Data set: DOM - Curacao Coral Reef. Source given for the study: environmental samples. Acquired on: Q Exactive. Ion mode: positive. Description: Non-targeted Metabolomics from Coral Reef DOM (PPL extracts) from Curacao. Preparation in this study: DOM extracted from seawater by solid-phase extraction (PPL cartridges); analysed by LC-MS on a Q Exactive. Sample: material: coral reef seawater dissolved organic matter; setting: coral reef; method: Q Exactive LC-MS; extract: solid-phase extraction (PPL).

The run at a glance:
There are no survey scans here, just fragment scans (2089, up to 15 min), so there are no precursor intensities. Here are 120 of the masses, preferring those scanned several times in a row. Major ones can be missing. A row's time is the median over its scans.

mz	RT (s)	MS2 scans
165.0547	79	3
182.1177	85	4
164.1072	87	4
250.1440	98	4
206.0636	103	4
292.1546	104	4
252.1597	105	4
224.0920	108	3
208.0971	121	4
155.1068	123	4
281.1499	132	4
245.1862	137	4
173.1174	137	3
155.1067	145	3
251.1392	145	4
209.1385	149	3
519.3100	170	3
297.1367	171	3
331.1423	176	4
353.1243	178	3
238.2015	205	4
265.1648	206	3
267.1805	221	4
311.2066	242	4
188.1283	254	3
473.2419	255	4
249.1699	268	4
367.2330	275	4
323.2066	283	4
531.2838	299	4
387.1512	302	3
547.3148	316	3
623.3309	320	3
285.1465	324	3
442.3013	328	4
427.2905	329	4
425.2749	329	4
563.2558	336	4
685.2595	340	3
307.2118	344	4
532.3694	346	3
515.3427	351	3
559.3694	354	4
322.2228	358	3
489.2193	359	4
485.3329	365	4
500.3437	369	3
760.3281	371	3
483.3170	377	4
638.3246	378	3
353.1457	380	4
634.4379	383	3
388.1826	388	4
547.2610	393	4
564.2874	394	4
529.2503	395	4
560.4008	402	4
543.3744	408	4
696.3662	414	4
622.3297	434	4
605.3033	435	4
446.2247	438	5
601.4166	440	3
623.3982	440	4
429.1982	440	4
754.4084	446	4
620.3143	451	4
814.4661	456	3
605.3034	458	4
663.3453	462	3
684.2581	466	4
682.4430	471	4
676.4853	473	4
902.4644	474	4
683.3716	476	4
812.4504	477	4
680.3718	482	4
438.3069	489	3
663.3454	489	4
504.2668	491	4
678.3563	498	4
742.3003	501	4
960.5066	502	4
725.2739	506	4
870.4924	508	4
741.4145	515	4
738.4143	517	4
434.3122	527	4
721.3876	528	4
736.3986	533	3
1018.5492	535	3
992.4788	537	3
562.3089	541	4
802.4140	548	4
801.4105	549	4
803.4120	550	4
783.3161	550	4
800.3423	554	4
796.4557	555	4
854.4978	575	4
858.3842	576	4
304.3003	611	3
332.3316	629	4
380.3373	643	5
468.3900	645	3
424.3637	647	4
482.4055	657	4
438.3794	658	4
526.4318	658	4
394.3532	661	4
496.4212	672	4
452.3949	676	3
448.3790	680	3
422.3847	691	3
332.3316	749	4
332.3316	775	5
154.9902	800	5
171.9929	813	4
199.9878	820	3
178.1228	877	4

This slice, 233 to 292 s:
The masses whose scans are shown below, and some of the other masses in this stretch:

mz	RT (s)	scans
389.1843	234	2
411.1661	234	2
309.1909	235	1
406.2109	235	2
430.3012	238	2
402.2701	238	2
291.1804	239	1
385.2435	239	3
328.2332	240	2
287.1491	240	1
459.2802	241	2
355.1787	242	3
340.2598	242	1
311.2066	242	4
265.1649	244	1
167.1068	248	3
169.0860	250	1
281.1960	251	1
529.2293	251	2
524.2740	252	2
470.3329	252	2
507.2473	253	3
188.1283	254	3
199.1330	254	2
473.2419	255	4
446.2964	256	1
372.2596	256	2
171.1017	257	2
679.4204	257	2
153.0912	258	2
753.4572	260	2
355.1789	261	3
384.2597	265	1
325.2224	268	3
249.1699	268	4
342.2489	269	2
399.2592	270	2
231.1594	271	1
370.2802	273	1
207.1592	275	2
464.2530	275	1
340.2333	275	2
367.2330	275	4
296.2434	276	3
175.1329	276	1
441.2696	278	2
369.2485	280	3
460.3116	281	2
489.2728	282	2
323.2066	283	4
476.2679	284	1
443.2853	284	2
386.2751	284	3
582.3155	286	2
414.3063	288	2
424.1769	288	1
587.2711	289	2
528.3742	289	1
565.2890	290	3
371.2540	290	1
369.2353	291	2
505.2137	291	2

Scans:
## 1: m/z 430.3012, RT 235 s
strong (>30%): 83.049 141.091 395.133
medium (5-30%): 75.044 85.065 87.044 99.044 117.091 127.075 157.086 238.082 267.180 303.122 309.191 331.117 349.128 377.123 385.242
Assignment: Mass differences fit C2H7N to 385.242. Small ions: 157.086 C8H13O3+, 141.091 C8H13O2+, 117.091 C6H13O2+, 99.044 C5H7O2+, 87.044 C4H7O2+, 85.065 C5H9O+, 83.049 C5H7O+, 75.044 C3H7O2+.

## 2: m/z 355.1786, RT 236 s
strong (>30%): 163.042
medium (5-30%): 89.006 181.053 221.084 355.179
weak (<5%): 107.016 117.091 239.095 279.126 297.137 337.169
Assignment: Formula candidates: C17H28N2O4P+, score 0.60; C15H31O7S+, score 0.40. The first would be C17H27N2O4P as [M+H]+.

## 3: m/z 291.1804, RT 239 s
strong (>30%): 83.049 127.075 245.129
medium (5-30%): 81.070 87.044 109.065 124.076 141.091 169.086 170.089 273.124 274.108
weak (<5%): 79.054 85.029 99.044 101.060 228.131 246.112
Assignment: Ion C14H27O6+, likely [M+H]+ of C14H26O6; structure open.
Annotated peaks: 141.091 C8H13O2+ loss of C6H14O4; 127.075 C7H11O2+ loss of C7H16O4; 109.065 C7H9O+; 101.060 C5H9O2+ loss of C9H18O4; 99.044 C5H7O2+ loss of C9H20O4; 87.044 C4H7O2+; 85.029 C4H5O2+; 83.049 C5H7O+; 81.070 C6H9+

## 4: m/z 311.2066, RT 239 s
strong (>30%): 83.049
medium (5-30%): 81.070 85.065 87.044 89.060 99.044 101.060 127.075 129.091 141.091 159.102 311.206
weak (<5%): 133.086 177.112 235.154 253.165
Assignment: Ion C14H31O7+, likely [M+H]+ of C14H30O7; structure open. This scan alone may not settle the call.
Annotated peaks: 311.206 precursor; 235.154 C11H23O5+ loss of C3H8O2; 159.102 C8H15O3+; 141.091 C8H13O2+; 129.091 C7H13O2+; 127.075 C7H11O2+; 101.060 C5H9O2+; 99.044 C5H7O2+; 89.060 C4H9O2+; 87.044 C4H7O2+; 85.065 C5H9O+; 83.049 C5H7O+; 81.070 C6H9+

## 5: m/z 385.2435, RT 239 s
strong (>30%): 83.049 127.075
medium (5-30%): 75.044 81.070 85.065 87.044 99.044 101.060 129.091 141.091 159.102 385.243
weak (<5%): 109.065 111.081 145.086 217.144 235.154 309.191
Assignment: Ion C17H37O9+, likely [M+H]+ of C17H36O9; structure open.
Annotated peaks: 385.243 precursor; 235.154 C11H23O5+ loss of C6H14O4; 159.102 C8H15O3+; 141.091 C8H13O2+; 129.091 C7H13O2+; 127.075 C7H11O2+; 109.065 C7H9O+; 101.060 C5H9O2+; 99.044 C5H7O2+; 87.044 C4H7O2+; 85.065 C5H9O+; 83.049 C5H7O+; 81.070 C6H9+; 75.044 C3H7O2+

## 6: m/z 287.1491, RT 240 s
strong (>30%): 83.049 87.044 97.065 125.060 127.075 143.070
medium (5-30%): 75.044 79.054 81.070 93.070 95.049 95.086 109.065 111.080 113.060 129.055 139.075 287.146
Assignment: Composition C14H23O6+; not identified further.
Annotated peaks: 287.146 precursor; 143.070 C7H11O3+ loss of C7H12O3; 139.075 C8H11O2+ loss of C6H12O4; 129.055 C6H9O3+ loss of C8H14O3; 127.075 C7H11O2+ loss of C7H12O4; 125.060 C7H9O2+ loss of C7H14O4; 113.060 C6H9O2+ loss of C8H14O4; 111.080 C7H11O+ loss of C7H12O5; 109.065 C7H9O+ loss of C7H14O5; 97.065 C6H9O+ loss of C8H14O5; 95.086 C7H11+ loss of C7H12O6; 95.049 C6H7O+ loss of C8H16O5; 93.070 C7H9+ loss of C7H14O6; 87.044 C4H7O2+; 83.049 C5H7O+; 81.070 C6H9+; 79.054 C6H7+; 75.044 C3H7O2+

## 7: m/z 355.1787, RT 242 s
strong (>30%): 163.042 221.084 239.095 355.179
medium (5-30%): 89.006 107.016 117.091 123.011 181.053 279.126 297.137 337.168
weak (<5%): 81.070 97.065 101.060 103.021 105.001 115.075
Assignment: Formula candidates: C17H28N2O4P+, score 0.54; C15H31O7S+, score 0.45. The first would be C17H27N2O4P as [M+H]+. Assuming C17H28N2O4P+: fragments: 337.168 C17H26N2O3P+, 297.137 C14H22N2O3P+.

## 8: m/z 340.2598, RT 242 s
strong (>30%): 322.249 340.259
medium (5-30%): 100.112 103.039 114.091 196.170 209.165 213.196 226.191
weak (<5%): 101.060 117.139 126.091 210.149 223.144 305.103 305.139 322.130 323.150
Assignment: Composition C18H34N3O3+; not identified further.
Annotated peaks: 340.259 precursor; 322.249 C18H32N3O2+ loss of H2O; 226.191 C12H24N3O+ loss of C6H10O2; 223.144 C12H19N2O2+ loss of C6H15NO; 213.196 C12H25N2O+ loss of C6H9NO2; 210.149 C12H20NO2+ loss of C6H14N2O; 209.165 C12H21N2O+ loss of C6H13NO2; 196.170 C12H22NO+ loss of C6H12N2O2; 126.091 C7H12NO+; 114.091 C6H12NO+; 103.039 C4H7O3+; 100.112 C6H14N+

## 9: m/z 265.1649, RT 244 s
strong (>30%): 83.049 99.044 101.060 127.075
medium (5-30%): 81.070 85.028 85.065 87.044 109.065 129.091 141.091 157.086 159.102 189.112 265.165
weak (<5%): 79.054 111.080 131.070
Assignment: Ion C12H25O6+, likely [M+H]+ of C12H24O6; structure open.
Annotated peaks: 265.165 precursor; 189.112 C9H17O4+ loss of C3H8O2; 159.102 C8H15O3+ loss of C4H10O3; 141.091 C8H13O2+; 129.091 C7H13O2+ loss of C5H12O4; 127.075 C7H11O2+; 109.065 C7H9O+; 101.060 C5H9O2+ loss of C7H16O4; 99.044 C5H7O2+; 87.044 C4H7O2+ loss of C8H18O4; 85.065 C5H9O+ loss of C7H16O5; 85.028 C4H5O2+; 83.049 C5H7O+; 81.070 C6H9+; 79.054 C6H7+

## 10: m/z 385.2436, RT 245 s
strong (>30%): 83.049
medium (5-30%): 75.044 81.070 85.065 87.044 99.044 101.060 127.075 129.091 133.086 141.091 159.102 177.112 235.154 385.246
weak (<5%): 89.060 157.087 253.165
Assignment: Ion C17H37O9+, likely [M+H]+ of C17H36O9; structure open.
Annotated peaks: 385.246 precursor; 253.165 C11H25O6+ loss of C6H12O3; 235.154 C11H23O5+ loss of C6H14O4; 177.112 C8H17O4+; 159.102 C8H15O3+; 141.091 C8H13O2+; 133.086 C6H13O3+; 129.091 C7H13O2+; 127.075 C7H11O2+; 101.060 C5H9O2+; 99.044 C5H7O2+; 89.060 C4H9O2+; 87.044 C4H7O2+; 85.065 C5H9O+; 83.049 C5H7O+; 81.070 C6H9+; 75.044 C3H7O2+

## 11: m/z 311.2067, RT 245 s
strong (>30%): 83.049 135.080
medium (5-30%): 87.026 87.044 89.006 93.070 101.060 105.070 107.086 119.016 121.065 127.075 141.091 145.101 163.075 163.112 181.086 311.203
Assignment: Ion C14H31O7+, likely [M+H]+ of C14H30O7; structure open. This scan alone may not settle the call.
Annotated peaks: 163.112 C11H15O+; 163.075 C10H11O2+; 145.101 C11H13+; 141.091 C8H13O2+; 135.080 C9H11O+; 127.075 C7H11O2+; 121.065 C8H9O+; 107.086 C8H11+; 105.070 C8H9+; 101.060 C5H9O2+; 93.070 C7H9+; 87.044 C4H7O2+; 83.049 C5H7O+

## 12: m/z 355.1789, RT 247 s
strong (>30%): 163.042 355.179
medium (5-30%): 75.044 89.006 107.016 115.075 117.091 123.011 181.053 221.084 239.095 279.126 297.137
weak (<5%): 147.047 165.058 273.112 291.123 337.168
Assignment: Mass differences fit H2O to 337.168. Formula candidates: C15H31O7S+, score 0.62. The first would be C15H30O7S as [M+H]+. Assuming C15H31O7S+: assigned ions: 337.168 C15H29O6S+, 297.137 C12H25O6S+, 279.126 C12H23O5S+, 239.095 C9H19O5S+, 221.084 C9H17O4S+, 181.053 C6H13O4S+, 165.058 C6H13O3S+, 163.042 C6H11O3S+, 147.047 C6H11O2S+, 123.011 C3H7O3S+, 117.091 C6H13O2+, 115.075 C6H11O2+, 107.016 C3H7O2S+, 89.006 C3H5OS+, 75.044 C3H7O2+.

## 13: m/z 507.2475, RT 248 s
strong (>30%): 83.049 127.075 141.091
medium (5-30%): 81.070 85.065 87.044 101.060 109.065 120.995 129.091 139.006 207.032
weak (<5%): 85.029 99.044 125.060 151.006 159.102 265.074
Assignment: Tentative composition C20H43O12S+. This ion alone may not settle the call.
Annotated peaks: 265.074 C10H17O6S+; 207.032 C7H11O5S+; 159.102 C8H15O3+; 151.006 C4H7O4S+; 141.091 C8H13O2+; 139.006 C3H7O4S+; 129.091 C7H13O2+; 127.075 C7H11O2+; 125.060 C7H9O2+; 120.995 C3H5O3S+; 109.065 C7H9O+; 101.060 C5H9O2+; 99.044 C5H7O2+; 87.044 C4H7O2+; 85.065 C5H9O+; 83.049 C5H7O+; 81.070 C6H9+

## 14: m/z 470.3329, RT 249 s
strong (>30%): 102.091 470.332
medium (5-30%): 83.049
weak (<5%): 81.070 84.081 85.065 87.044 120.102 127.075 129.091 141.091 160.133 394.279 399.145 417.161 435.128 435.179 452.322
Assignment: Level 4: C22H48NO9+.
Annotated peaks: 470.332 precursor; 452.322 C22H46NO8+ loss of H2O; 102.091 C5H12NO+; 84.081 C5H10N+; 83.049 C5H7O+

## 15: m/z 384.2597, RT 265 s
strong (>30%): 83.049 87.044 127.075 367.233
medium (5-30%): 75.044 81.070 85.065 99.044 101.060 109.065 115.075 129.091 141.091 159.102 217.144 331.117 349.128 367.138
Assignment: Ion C17H38NO8+, likely [M+NH4]+ of C17H34O8; structure open.
Annotated peaks: 367.233 C17H35O8+ loss of NH3; 159.102 C8H15O3+; 141.091 C8H13O2+; 129.091 C7H13O2+; 127.075 C7H11O2+; 115.075 C6H11O2+; 109.065 C7H9O+; 101.060 C5H9O2+; 99.044 C5H7O2+; 87.044 C4H7O2+; 85.065 C5H9O+; 83.049 C5H7O+; 81.070 C6H9+; 75.044 C3H7O2+

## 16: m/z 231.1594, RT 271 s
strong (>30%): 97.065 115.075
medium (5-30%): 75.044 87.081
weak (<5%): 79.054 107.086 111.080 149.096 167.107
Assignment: Composition C12H23O4+; not identified further.
Annotated peaks: 115.075 C6H11O2+ loss of C6H12O2; 97.065 C6H9O+ loss of C6H14O3; 87.081 C5H11O+ loss of C7H12O3; 79.054 C6H7+; 75.044 C3H7O2+ loss of C9H16O2

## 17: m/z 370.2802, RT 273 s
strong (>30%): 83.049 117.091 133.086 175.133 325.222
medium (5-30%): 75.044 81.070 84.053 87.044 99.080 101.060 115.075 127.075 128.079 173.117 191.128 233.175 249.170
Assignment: Ion C17H40NO7+, likely [M+NH4]+ of C17H36O7; structure open.
Annotated peaks: 325.222 C15H33O7+ loss of C2H7N; 191.128 C9H19O4+; 175.133 C9H19O3+; 173.117 C9H17O3+; 133.086 C6H13O3+; 127.075 C7H11O2+; 117.091 C6H13O2+; 115.075 C6H11O2+; 101.060 C5H9O2+; 99.080 C6H11O+; 87.044 C4H7O2+; 83.049 C5H7O+; 81.070 C6H9+; 75.044 C3H7O2+

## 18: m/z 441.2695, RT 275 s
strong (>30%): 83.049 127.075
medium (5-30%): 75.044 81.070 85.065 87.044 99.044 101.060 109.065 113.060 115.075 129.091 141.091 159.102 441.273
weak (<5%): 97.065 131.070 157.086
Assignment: Ion C20H41O10+, likely [M+H]+ of C20H40O10; structure open.
Annotated peaks: 441.273 precursor; 159.102 C8H15O3+; 157.086 C8H13O3+; 141.091 C8H13O2+; 131.070 C6H11O3+; 129.091 C7H13O2+; 127.075 C7H11O2+; 115.075 C6H11O2+; 113.060 C6H9O2+; 109.065 C7H9O+; 101.060 C5H9O2+; 99.044 C5H7O2+; 97.065 C6H9O+; 87.044 C4H7O2+; 85.065 C5H9O+; 83.049 C5H7O+; 81.070 C6H9+; 75.044 C3H7O2+

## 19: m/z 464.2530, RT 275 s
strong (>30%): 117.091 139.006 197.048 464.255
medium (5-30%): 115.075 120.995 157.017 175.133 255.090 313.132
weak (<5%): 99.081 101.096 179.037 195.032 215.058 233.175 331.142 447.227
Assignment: Ion C18H42NO10S+, likely [M+NH4]+ of C18H38O10S; structure open.
Annotated peaks: 464.255 precursor; 447.227 C18H39O10S+ loss of NH3; 331.142 C12H27O8S+ loss of C6H15NO2; 255.090 C9H19O6S+; 215.058 C6H15O6S+; 197.048 C6H13O5S+; 179.037 C6H11O4S+; 175.133 C9H19O3+; 157.017 C3H9O5S+; 139.006 C3H7O4S+; 120.995 C3H5O3S+; 117.091 C6H13O2+; 115.075 C6H11O2+; 101.096 C6H13O+

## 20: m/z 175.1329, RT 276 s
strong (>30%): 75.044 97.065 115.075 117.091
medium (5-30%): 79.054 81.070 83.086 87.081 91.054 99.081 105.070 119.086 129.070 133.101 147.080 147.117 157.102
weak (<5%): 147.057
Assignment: Composition C9H19O3+; not identified further. Possibly formed in the source.
Annotated peaks: 117.091 C6H13O2+ loss of C3H6O; 115.075 C6H11O2+ loss of C3H8O; 105.070 C8H9+; 99.081 C6H11O+ loss of C3H8O2; 97.065 C6H9O+; 91.054 C7H7+; 87.081 C5H11O+ loss of C4H8O2; 83.086 C6H11+ loss of C3H8O3; 81.070 C6H9+; 79.054 C6H7+; 75.044 C3H7O2+ loss of C6H12O

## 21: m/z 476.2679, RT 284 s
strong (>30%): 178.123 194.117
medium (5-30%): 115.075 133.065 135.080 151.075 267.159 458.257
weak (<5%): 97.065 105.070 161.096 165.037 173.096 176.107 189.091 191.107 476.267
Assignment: Formula only (level 4): C23H41NO7S, [M+H]+.
Annotated peaks: 476.267 precursor; 458.257 C23H40NO6S+ loss of H2O; 267.159 C15H23O4+; 194.117 C11H16NO2+; 178.123 C11H16NO+; 165.037 C9H9OS+; 151.075 C9H11O2+; 135.080 C9H11O+; 133.065 C9H9O+; 115.075 C6H11O2+; 105.070 C8H9+

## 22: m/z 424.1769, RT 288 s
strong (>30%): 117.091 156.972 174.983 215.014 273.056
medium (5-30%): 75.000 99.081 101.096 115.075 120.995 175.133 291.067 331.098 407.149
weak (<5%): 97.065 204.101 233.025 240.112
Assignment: Small ions: 117.091 C6H13O2+, 115.075 C6H11O2+, 101.096 C6H13O+, 99.081 C6H11O+. Formula candidates: C14H35NO9PS+, score 0.15.

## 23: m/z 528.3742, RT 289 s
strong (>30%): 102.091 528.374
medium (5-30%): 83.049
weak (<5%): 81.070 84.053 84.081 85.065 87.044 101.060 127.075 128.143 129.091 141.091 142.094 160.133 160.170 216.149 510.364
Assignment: Formula candidates: C25H54NO10+, score 0.84. Assuming C25H54NO10+: fragments: 510.364 C25H52NO9+, 160.170 C9H22NO+, 141.091 C8H13O2+, 127.075 C7H11O2+, 102.091 C5H12NO+, 101.060 C5H9O2+, 87.044 C4H7O2+, 84.081 C5H10N+, 83.049 C5H7O+, 81.070 C6H9+.

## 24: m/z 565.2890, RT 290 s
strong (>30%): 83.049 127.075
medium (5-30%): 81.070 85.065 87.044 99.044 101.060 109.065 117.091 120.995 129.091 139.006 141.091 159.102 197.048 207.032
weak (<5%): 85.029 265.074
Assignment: Small ions: 159.102 C8H15O3+, 141.091 C8H13O2+, 129.091 C7H13O2+, 127.075 C7H11O2+, 117.091 C6H13O2+, 109.065 C7H9O+, 101.060 C5H9O2+, 99.044 C5H7O2+, 87.044 C4H7O2+, 85.065 C5H9O+, 83.049 C5H7O+, 81.070 C6H9+.

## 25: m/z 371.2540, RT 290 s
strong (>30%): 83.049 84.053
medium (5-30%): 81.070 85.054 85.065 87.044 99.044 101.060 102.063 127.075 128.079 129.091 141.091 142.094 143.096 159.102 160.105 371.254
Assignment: Tentative composition C17H37O8+. What was isolated is the M+2 isotope of that ion.

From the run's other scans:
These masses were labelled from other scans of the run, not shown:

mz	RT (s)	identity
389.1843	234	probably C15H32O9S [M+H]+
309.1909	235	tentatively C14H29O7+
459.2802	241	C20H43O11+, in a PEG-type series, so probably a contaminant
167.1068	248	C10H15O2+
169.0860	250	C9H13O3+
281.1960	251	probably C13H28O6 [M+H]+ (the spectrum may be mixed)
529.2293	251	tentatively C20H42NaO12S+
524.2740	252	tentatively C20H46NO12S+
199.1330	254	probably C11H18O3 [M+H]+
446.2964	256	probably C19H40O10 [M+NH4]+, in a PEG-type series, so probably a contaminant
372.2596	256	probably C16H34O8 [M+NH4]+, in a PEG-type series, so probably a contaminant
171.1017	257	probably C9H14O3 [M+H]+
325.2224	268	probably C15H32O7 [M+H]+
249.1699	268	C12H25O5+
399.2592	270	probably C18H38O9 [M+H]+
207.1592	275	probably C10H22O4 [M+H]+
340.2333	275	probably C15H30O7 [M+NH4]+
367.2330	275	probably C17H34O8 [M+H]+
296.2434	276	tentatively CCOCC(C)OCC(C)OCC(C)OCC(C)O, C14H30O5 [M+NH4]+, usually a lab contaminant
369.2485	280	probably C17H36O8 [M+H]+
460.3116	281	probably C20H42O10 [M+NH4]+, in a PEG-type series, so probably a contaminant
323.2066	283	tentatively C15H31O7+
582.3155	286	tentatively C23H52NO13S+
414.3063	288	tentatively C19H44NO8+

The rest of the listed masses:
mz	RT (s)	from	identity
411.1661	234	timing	probably [M+Na]+ of the molecule that gives 389.1843 (C15H32O9S)
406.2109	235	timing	probably [M+NH4]+ of the molecule that gives 389.1843 (C15H32O9S)
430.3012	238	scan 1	no label
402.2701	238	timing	probably [M+NH4]+ of the molecule that gives 385.2435 (C17H36O9), in a PEG-type series, so probably a contaminant
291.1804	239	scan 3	probably C14H26O6 [M+H]+
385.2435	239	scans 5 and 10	probably C17H36O9 [M+H]+, in a PEG-type series, so probably a contaminant
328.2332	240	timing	probably [M+NH4]+ of the molecule that gives 311.2066 (C14H30O7)
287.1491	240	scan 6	C14H23O6+
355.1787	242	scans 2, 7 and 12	no label
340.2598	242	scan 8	C18H34N3O3+
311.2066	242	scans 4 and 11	probably C14H30O7 [M+H]+
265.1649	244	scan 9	probably C12H24O6 [M+H]+
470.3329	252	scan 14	C22H48NO9+
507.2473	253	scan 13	tentatively C20H43O12S+
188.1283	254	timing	probably [M+NH4]+ of the molecule that gives 171.1017 (C9H14O3)
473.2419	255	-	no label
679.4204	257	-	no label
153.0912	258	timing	probably [M+H-H2O]+ of the molecule that gives 171.1017 (C9H14O3)
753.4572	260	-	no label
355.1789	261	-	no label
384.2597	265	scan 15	probably C17H34O8 [M+NH4]+
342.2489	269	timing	probably [M+NH4]+ of the molecule that gives 325.2224 (C15H32O7)
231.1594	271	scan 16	C12H23O4+
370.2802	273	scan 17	probably C17H36O7 [M+NH4]+
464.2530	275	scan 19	probably C18H38O10S [M+NH4]+
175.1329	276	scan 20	C9H19O3+
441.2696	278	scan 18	probably C20H40O10 [M+H]+
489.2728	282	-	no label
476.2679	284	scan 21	probably C23H41NO7S [M+H]+
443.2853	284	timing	probably [M+H]+ of the molecule that gives 460.3116 (C20H42O10), in a PEG-type series, so probably a contaminant
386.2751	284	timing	probably [M+NH4]+ of the molecule that gives 369.2485 (C17H36O8)
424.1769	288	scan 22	no label
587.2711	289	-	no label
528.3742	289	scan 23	no label
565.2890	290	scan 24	no label
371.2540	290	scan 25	perhaps an isotope peak of C17H37O8+
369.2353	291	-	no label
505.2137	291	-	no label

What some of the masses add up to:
- At 234 s, 3 masses probably come from one molecule, C15H32O9S: 389.1843 [M+H]+, 411.1661 [M+Na]+ and 406.2109 [M+NH4]+.
- At 239 s, 2 masses probably come from one molecule, C17H36O9, in a PEG-type series, so probably a contaminant: 385.2435 [M+H]+ and 402.2701 [M+NH4]+.
- At 242 s, 2 masses probably come from one molecule, C14H30O7: 311.2066 [M+H]+ and 328.2332 [M+NH4]+.
- At 257 s, 3 masses probably come from one molecule, C9H14O3: 171.1017 [M+H]+, 188.1283 [M+NH4]+ and 153.0912 [M+H-H2O]+.
- At 268 s, 2 masses probably come from one molecule, C15H32O7: 325.2224 [M+H]+ and 342.2489 [M+NH4]+.
- At 280 s, 2 masses probably come from one molecule, C17H36O8: 369.2485 [M+H]+ and 386.2751 [M+NH4]+.
- At 281 s, 2 masses probably come from one molecule, C20H42O10, in a PEG-type series, so probably a contaminant: 460.3116 [M+NH4]+ and 443.2853 [M+H]+.